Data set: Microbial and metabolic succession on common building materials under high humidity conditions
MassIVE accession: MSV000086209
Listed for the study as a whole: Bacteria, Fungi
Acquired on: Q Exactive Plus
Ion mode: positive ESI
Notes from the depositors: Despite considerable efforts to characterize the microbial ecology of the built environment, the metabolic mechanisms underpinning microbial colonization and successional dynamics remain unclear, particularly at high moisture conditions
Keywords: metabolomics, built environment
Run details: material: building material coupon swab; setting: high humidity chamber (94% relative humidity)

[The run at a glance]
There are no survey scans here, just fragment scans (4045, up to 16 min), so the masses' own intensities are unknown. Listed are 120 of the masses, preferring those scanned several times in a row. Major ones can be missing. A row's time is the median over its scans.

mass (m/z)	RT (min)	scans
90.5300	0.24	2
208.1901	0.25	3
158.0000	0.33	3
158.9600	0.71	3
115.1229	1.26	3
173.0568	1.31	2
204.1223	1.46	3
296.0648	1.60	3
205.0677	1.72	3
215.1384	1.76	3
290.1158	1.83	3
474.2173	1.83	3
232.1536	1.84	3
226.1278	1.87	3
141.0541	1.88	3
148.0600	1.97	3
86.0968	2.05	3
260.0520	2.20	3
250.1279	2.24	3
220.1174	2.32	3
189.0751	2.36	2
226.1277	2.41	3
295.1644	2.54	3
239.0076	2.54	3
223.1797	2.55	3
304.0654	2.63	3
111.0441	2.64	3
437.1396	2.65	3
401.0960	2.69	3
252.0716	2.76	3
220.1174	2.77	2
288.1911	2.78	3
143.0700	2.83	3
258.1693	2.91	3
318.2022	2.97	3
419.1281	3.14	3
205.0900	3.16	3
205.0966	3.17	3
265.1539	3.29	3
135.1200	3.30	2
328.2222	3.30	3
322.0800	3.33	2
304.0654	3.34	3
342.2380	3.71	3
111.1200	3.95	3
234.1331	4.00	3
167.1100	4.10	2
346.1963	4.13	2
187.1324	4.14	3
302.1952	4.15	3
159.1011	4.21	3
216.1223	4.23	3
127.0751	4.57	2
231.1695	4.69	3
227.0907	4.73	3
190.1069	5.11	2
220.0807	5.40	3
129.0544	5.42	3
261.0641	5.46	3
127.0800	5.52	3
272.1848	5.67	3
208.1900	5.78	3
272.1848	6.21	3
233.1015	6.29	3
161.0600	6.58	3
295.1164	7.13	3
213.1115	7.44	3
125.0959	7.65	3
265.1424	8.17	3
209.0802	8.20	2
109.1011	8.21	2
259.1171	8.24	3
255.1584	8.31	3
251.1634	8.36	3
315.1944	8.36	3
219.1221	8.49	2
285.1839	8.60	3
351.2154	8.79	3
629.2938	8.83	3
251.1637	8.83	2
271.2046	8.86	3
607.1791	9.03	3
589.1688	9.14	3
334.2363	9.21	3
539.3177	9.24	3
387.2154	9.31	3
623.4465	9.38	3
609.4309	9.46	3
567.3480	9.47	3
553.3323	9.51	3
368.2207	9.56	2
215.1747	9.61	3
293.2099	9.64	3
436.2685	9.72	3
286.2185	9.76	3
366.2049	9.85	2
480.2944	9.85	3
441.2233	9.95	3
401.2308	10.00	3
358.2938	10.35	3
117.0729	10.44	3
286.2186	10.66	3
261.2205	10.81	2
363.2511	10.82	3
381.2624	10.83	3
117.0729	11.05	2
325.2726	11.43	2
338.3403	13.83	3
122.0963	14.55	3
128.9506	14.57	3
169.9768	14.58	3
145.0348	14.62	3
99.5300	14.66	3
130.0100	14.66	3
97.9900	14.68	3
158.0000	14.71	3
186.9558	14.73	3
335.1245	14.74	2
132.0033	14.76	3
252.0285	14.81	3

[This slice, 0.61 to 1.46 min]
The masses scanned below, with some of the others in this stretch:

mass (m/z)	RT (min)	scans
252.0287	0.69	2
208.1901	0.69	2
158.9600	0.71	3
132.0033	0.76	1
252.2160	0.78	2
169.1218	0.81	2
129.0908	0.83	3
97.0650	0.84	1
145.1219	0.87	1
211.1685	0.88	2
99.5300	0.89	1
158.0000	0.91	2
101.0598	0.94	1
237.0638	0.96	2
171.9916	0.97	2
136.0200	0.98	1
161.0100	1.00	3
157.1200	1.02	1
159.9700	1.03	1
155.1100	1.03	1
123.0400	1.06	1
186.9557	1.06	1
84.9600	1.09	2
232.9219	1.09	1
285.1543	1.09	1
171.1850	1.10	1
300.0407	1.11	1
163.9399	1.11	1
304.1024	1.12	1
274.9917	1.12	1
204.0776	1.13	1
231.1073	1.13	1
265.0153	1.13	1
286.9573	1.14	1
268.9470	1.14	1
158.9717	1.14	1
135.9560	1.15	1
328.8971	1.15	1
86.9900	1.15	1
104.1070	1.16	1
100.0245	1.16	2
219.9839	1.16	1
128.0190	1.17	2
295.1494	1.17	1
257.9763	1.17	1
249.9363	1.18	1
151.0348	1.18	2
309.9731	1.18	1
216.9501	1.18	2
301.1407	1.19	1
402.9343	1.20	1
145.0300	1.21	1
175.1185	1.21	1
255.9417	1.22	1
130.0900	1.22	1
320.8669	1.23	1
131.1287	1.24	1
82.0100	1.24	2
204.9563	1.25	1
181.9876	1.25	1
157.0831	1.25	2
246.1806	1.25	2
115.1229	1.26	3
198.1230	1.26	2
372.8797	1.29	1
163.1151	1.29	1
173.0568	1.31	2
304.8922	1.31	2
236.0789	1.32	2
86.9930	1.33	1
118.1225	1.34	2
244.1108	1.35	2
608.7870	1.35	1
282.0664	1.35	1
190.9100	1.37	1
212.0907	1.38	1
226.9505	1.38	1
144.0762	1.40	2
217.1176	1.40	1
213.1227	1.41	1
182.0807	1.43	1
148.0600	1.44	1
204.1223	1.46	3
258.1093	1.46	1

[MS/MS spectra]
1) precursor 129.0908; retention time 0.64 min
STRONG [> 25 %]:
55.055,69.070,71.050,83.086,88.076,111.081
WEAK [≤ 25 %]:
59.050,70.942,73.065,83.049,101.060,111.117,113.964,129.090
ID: Likely formula C7H12O2 ([M+H]+, ion C7H13O2+). Confidence 0.92.
Peak formulas, by exact mass: 129.090: C7H13O2+ (precursor) | 111.081: C7H11O+ (loss of H2O) | 101.060: C5H9O2+ (loss of C2H4) | 83.086: C6H11+ (loss of CH2O2) | 83.049: C5H7O+ (loss of C2H6O) | 73.065: C4H9O+ (loss of C3H4O) | 71.050: C4H7O+ (loss of C3H6O) | 69.070: C5H9+ (loss of C2H4O2) | 59.050: C3H7O+ (loss of C4H6O) | 55.055: C4H7+ (loss of C3H6O2)

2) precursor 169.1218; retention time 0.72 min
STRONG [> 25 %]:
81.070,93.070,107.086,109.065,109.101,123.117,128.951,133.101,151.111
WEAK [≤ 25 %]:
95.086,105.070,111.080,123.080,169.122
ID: Likely formula C10H16O2 ([M+H]+, ion C10H17O2+). Confidence 0.72.
Peak formulas, by exact mass: 169.122: C10H17O2+ (precursor) | 151.111: C10H15O+ (loss of H2O) | 133.101: C10H13+ (loss of 2 H2O) | 123.117: C9H15+ (loss of CH2O2) | 123.080: C8H11O+ (loss of C2H6O) | 111.080: C7H11O+ (loss of C3H6O) | 109.101: C8H13+ (loss of C2H4O2) | 109.065: C7H9O+ (loss of C3H8O) | 107.086: C8H11+ (loss of C2H6O2) | 105.070: C8H9+ | 95.086: C7H11+ (loss of C3H6O2) | 93.070: C7H9+ (loss of C3H8O2) | 81.070: C6H9+ (loss of C4H8O2)

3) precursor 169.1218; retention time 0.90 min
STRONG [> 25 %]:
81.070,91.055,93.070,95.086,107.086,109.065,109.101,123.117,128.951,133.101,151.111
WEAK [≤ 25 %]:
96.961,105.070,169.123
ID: Likely formula C10H16O2 ([M+H]+, ion C10H17O2+). Confidence 0.96.
Peak formulas, by exact mass: 169.123: C10H17O2+ (precursor) | 151.111: C10H15O+ (loss of H2O) | 133.101: C10H13+ (loss of 2 H2O) | 123.117: C9H15+ (loss of CH2O2) | 109.101: C8H13+ (loss of C2H4O2) | 109.065: C7H9O+ (loss of C3H8O) | 107.086: C8H11+ (loss of C2H6O2) | 105.070: C8H9+ | 95.086: C7H11+ (loss of C3H6O2) | 93.070: C7H9+ (loss of C3H8O2) | 91.055: C7H7+ | 81.070: C6H9+ (loss of C4H8O2)

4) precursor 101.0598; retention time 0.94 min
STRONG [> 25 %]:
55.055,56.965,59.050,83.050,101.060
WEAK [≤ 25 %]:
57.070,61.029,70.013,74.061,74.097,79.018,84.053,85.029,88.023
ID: Likely formula C5H8O2 ([M+H]+, ion C5H9O2+). Confidence 0.99.
Possible structures for C5H8O2 [M+H]+ (probability): Acetylacetone, CC(=O)CC(C)=O: 0.35 | 4-Oxopentanal, CC(=O)CCC=O: 0.10 | Glutaraldehyde, O=CCCCC=O: 0.09 | other: 0.46
Peak formulas, by exact mass: 101.060: C5H9O2+ (precursor) | 85.029: C4H5O2+ (loss of CH4) | 83.050: C5H7O+ (loss of H2O) | 61.029: C2H5O2+ (loss of C3H4) | 59.050: C3H7O+ (loss of C2H2O) | 57.070: C4H9+ (loss of CO2) | 55.055: C4H7+ (loss of CH2O2)

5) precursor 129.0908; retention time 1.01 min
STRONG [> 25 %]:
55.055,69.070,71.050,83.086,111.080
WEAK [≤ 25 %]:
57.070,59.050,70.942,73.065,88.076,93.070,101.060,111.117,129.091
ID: Likely formula C7H12O2 ([M+H]+, ion C7H13O2+). Confidence 0.92.
Peak formulas, by exact mass: 129.091: C7H13O2+ (precursor) | 111.080: C7H11O+ (loss of H2O) | 101.060: C5H9O2+ (loss of C2H4) | 93.070: C7H9+ (loss of 2 H2O) | 83.086: C6H11+ (loss of CH2O2) | 73.065: C4H9O+ (loss of C3H4O) | 71.050: C4H7O+ (loss of C3H6O) | 69.070: C5H9+ (loss of C2H4O2) | 59.050: C3H7O+ (loss of C4H6O) | 57.070: C4H9+ (loss of C3H4O2) | 55.055: C4H7+ (loss of C3H6O2)

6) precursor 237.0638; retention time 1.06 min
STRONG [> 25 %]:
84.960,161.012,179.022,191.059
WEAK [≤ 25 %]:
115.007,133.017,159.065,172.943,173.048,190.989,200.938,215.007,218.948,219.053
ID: Reads as calcium adduct ion (CaC7H17O6+). Confidence 0.95.

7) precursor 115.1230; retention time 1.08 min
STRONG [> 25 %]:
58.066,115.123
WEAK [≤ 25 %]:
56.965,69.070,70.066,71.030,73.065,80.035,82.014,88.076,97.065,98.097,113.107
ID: Composition C6H15N2+; not identified further. Confidence 1.00.
Peak formulas, by exact mass: 115.123: C6H15N2+ (precursor) | 98.097: C6H12N+ (loss of NH3) | 70.066: C4H8N+ (loss of C2H7N) | 69.070: C5H9+ (loss of CH6N2) | 58.066: C3H8N+ (loss of C3H7N)

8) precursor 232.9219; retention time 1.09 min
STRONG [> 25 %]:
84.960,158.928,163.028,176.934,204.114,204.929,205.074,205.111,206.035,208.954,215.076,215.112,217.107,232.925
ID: No confident match or formula.

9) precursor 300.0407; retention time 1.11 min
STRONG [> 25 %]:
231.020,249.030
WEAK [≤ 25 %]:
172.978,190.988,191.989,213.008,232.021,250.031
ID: Candidate ion formulas, none certain: C12H11N3NaO3S+ 0.09.

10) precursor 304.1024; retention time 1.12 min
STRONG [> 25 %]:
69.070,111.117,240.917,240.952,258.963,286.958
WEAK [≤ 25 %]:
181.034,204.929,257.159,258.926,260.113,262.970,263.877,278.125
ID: Neutral losses: CO2 to 260.113. Low-mass fragments fit 69.070 C5H9+.

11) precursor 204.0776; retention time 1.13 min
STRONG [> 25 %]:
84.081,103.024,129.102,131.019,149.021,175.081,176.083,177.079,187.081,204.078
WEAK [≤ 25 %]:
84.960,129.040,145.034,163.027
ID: Neutral losses: CO to 176.083. Low-mass fragments fit 84.081 C5H10N+. Possible markers: 84.081 (lysine or pipecolate immonium).

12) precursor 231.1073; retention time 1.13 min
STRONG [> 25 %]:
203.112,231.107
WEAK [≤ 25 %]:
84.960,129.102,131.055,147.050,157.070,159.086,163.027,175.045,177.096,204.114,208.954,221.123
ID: Neutral losses: CO to 203.112, C4H8 to 175.045.

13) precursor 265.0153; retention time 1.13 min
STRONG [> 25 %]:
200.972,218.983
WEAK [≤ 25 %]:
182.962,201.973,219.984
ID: Reads as inorganic or metal-containing ion. Confidence 0.80.

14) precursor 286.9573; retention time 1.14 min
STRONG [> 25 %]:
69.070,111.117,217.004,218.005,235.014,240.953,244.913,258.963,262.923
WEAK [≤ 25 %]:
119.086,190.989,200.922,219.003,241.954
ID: Neutral losses: CO to 258.963, CH2O2 to 240.953. Low-mass fragments fit 69.070 C5H9+.

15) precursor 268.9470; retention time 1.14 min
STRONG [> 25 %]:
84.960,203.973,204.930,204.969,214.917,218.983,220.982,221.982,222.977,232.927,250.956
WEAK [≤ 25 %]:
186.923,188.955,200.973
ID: Reads as inorganic or metal-containing ion. Confidence 0.80.

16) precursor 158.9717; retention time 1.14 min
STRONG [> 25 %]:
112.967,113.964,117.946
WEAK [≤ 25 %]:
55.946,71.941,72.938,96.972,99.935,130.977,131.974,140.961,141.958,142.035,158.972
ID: Reads as inorganic or metal-containing ion. Confidence 0.80.

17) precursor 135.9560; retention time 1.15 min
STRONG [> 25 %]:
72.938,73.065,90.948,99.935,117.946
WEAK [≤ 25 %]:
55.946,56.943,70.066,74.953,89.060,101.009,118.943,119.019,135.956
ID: Reads as inorganic or metal-containing ion. Confidence 0.80.

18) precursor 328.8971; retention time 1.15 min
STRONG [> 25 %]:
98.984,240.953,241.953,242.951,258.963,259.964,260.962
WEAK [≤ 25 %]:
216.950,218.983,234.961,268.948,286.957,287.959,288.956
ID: Reads as inorganic or metal-containing ion. Confidence 0.80.

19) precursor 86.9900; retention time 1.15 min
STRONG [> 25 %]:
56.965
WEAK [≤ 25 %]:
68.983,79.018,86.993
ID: Reads as inorganic or metal-containing ion. Confidence 0.80.

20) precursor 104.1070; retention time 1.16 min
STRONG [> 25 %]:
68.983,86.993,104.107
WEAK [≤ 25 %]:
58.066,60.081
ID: Composition C5H14NO+; not identified further.

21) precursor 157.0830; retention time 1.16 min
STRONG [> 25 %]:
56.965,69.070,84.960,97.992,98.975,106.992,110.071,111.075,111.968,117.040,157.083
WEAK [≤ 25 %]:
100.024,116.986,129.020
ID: Low-mass fragments fit 110.071 C5H8N3+. Possible markers: 110.071 (histidine immonium).

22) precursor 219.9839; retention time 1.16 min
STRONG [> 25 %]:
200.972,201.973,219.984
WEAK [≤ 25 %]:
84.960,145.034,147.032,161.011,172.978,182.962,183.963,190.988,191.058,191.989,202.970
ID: Reads as iron adduct ion (FeC6H12O3S+). Confidence 0.62.

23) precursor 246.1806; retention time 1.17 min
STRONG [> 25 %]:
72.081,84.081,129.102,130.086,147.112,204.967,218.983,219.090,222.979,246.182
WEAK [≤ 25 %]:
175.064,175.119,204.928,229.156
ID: Likely formula C11H23N3O3 ([M+H]+, ion C11H24N3O3+). Confidence 0.91. Class: Carboxylic acids and derivatives.
Possible structures for C11H23N3O3 [M+H]+ (probability): Valyllysine, CC(C)C(N)C(=O)NC(CCCCN)C(=O)O: 0.08 | 2-amino-6-(5-aminopentanoylamino)hexanoic acid, NCCCCC(=O)NCCCCC(N)C(=O)O: 0.04 | Lysylvaline, CC(C)C(NC(=O)C(N)CCCCN)C(=O)O: 0.03 | other: 0.85
Peak formulas, by exact mass: 246.182: C11H24N3O3+ (precursor) | 229.156: C11H21N2O3+ (loss of NH3) | 147.112: C6H15N2O2+ (loss of C5H9NO) | 130.086: C6H12NO2+ (loss of C5H12N2O) | 129.102: C6H13N2O+ (loss of C5H11NO2) | 84.081: C5H10N+ (loss of C6H14N2O3) | 72.081: C4H10N+ (loss of C7H14N2O3)

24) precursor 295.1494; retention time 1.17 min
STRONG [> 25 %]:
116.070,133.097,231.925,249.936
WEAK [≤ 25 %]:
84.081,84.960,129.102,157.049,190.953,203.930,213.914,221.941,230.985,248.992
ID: Neutral losses: C6H10O5 to 133.097. Low-mass fragments fit 133.097 C5H13N2O2+, 116.070 C5H10NO2+, 84.081 C5H10N+.

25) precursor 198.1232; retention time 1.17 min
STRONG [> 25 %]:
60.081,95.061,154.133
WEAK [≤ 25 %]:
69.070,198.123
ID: Tentatively Hercynine, C[N+](C)(C)C(Cc1cnc[nH]1)C(=O)[O-] (C9H15N3O2, [M+H]+). Confidence 0.70. Class: Carboxylic acids and derivatives.
Possible structures for C9H15N3O2 [M+H]+ (probability): Hercynine, C[N+](C)(C)C(Cc1cnc[nH]1)C(=O)[O-]: 0.70 | other: 0.30
Peak formulas, by exact mass: 198.123: C9H16N3O2+ (precursor) | 154.133: C8H16N3+ (loss of CO2) | 95.061: C5H7N2+ (loss of C4H9NO2) | 69.070: C5H9+ (loss of C4H7N3O2) | 60.081: C3H10N+ (loss of C6H6N2O2)

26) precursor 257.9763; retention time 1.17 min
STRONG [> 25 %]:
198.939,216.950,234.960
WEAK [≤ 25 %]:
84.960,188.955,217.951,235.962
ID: Reads as inorganic or metal-containing ion. Confidence 0.80.

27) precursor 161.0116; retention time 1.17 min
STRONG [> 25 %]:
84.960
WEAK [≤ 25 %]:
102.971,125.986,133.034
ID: Reads as inorganic or metal-containing ion. This scan alone may not settle the call. Confidence 0.78.

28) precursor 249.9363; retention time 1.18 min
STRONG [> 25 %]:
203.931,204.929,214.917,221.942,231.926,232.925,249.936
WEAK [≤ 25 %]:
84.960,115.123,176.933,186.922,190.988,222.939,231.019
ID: Reads as inorganic or metal-containing ion. Confidence 0.80.

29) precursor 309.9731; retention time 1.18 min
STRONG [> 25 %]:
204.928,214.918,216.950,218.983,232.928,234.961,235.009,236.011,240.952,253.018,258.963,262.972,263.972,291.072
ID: Reads as inorganic or metal-containing ion. This scan alone may not settle the call. Confidence 0.78.

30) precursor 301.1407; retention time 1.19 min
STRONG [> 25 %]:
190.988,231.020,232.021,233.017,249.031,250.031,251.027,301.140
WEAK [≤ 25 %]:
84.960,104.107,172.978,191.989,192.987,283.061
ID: Ion formula probably C16H22NaO4+. This ion alone may not settle the call. Much of the strong signal is not assigned to this ion.

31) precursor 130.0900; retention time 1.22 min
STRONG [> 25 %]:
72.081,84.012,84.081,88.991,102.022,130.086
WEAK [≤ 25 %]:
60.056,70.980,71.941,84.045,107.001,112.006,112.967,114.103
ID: No annotation.

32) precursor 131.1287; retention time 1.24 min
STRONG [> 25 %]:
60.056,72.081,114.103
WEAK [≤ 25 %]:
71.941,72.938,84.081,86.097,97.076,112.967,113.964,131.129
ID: Level 3: C5H14N4 | [M+H]+ | Agmatine or isomer | N=C(N)NCCCCN. Compound class: Organonitrogen compounds.
Peak formulas, by exact mass: 131.129: C5H15N4+ (precursor) | 114.103: C5H12N3+ (loss of NH3) | 72.081: C4H10N+ (loss of CH5N3)

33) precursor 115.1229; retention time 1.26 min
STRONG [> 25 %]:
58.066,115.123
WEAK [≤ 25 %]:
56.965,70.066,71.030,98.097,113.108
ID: Composition C6H15N2+; not identified further. Confidence 1.00.
Peak formulas, by exact mass: 115.123: C6H15N2+ (precursor) | 98.097: C6H12N+ (loss of NH3) | 70.066: C4H8N+ (loss of C2H7N) | 58.066: C3H8N+ (loss of C3H7N)

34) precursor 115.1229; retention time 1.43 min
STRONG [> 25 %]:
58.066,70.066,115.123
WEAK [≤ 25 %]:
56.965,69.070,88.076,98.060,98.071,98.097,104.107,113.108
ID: Composition C6H15N2+; not identified further. Confidence 1.00.
Peak formulas, by exact mass: 115.123: C6H15N2+ (precursor) | 98.097: C6H12N+ (loss of NH3) | 70.066: C4H8N+ (loss of C2H7N) | 69.070: C5H9+ (loss of CH6N2) | 58.066: C3H8N+ (loss of C3H7N)

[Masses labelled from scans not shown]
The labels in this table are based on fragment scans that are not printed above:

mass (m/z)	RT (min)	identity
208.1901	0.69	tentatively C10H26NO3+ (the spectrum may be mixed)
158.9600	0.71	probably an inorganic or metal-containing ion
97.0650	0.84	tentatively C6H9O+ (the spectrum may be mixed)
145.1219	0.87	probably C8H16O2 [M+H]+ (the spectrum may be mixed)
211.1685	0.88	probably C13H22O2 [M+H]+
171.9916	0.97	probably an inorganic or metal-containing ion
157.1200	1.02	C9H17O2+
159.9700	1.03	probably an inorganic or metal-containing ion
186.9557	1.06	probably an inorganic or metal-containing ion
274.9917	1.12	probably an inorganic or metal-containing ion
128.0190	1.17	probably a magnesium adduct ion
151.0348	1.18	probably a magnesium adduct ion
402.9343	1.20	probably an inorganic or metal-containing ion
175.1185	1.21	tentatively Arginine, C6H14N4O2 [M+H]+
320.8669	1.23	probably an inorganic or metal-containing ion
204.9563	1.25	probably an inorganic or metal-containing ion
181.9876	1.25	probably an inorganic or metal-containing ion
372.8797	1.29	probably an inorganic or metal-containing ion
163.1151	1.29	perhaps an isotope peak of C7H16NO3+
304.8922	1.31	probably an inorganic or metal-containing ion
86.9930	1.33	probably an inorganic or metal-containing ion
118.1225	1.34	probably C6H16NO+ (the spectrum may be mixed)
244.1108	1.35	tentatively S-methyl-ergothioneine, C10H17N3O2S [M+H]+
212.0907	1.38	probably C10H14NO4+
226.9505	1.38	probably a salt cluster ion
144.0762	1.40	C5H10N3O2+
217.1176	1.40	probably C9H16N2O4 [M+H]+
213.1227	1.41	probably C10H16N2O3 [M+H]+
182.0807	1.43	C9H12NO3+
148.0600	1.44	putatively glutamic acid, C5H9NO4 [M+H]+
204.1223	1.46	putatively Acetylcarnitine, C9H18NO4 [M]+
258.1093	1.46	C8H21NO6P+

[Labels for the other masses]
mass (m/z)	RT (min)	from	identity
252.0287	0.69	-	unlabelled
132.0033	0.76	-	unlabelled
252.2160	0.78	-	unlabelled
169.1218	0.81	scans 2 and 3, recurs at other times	probably C10H16O2 [M+H]+ (perhaps background, or a peak's tail)
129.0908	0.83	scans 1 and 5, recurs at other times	probably C7H12O2 [M+H]+ (perhaps background, or a peak's tail)
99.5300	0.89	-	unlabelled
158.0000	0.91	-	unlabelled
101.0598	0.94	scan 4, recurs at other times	probably C5H8O2 [M+H]+ (perhaps background, or a peak's tail)
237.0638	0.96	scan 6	probably a calcium adduct ion
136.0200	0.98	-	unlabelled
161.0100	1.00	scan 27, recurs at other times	probably an inorganic or metal-containing ion (perhaps background, or a peak's tail)
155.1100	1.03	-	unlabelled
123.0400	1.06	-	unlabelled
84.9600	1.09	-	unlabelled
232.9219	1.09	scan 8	unlabelled
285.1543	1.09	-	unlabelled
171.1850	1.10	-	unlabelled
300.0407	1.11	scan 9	unlabelled
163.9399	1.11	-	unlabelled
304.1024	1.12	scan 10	unlabelled
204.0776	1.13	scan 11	unlabelled
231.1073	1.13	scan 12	unlabelled
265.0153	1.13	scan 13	probably an inorganic or metal-containing ion
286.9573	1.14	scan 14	unlabelled
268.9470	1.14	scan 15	probably an inorganic or metal-containing ion
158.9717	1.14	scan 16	probably an inorganic or metal-containing ion
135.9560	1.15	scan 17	probably an inorganic or metal-containing ion
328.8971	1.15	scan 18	probably an inorganic or metal-containing ion
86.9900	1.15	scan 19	probably an inorganic or metal-containing ion
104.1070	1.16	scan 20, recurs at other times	probably C5H14NO+ (perhaps background, or a peak's tail)
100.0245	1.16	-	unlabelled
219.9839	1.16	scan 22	probably an iron adduct ion
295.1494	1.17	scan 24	unlabelled
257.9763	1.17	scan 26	probably an inorganic or metal-containing ion
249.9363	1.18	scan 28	probably an inorganic or metal-containing ion
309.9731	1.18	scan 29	probably an inorganic or metal-containing ion
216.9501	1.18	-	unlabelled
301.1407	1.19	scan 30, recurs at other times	tentatively C16H22NaO4+ (the spectrum may be mixed) (perhaps background, or a peak's tail)
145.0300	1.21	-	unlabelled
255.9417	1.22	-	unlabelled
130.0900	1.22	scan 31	unlabelled
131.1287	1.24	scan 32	tentatively Agmatine or an isomer, C5H14N4 [M+H]+
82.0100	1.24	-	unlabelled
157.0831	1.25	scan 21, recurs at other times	unlabelled (perhaps background, or a peak's tail)
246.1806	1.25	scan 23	probably C11H23N3O3 [M+H]+
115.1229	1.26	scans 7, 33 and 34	C6H15N2+
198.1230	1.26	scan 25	tentatively Hercynine, C9H15N3O2 [M+H]+
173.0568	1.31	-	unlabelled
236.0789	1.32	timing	probably [M+K]+ of the molecule that gives 198.1230 (tentatively Hercynine)
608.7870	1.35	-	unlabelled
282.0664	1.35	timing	probably [M+K]+ of the molecule that gives 244.1108 (tentatively S-methyl-ergothioneine)
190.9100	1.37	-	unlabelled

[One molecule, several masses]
- At 1.26 min, 2 masses probably come from one molecule, tentatively Hercynine (C9H15N3O2): 198.1230 [M+H]+ and 236.0789 [M+K]+.
- At 1.35 min, 2 masses probably come from one molecule, tentatively S-methyl-ergothioneine (C10H17N3O2S): 244.1108 [M+H]+ and 282.0664 [M+K]+.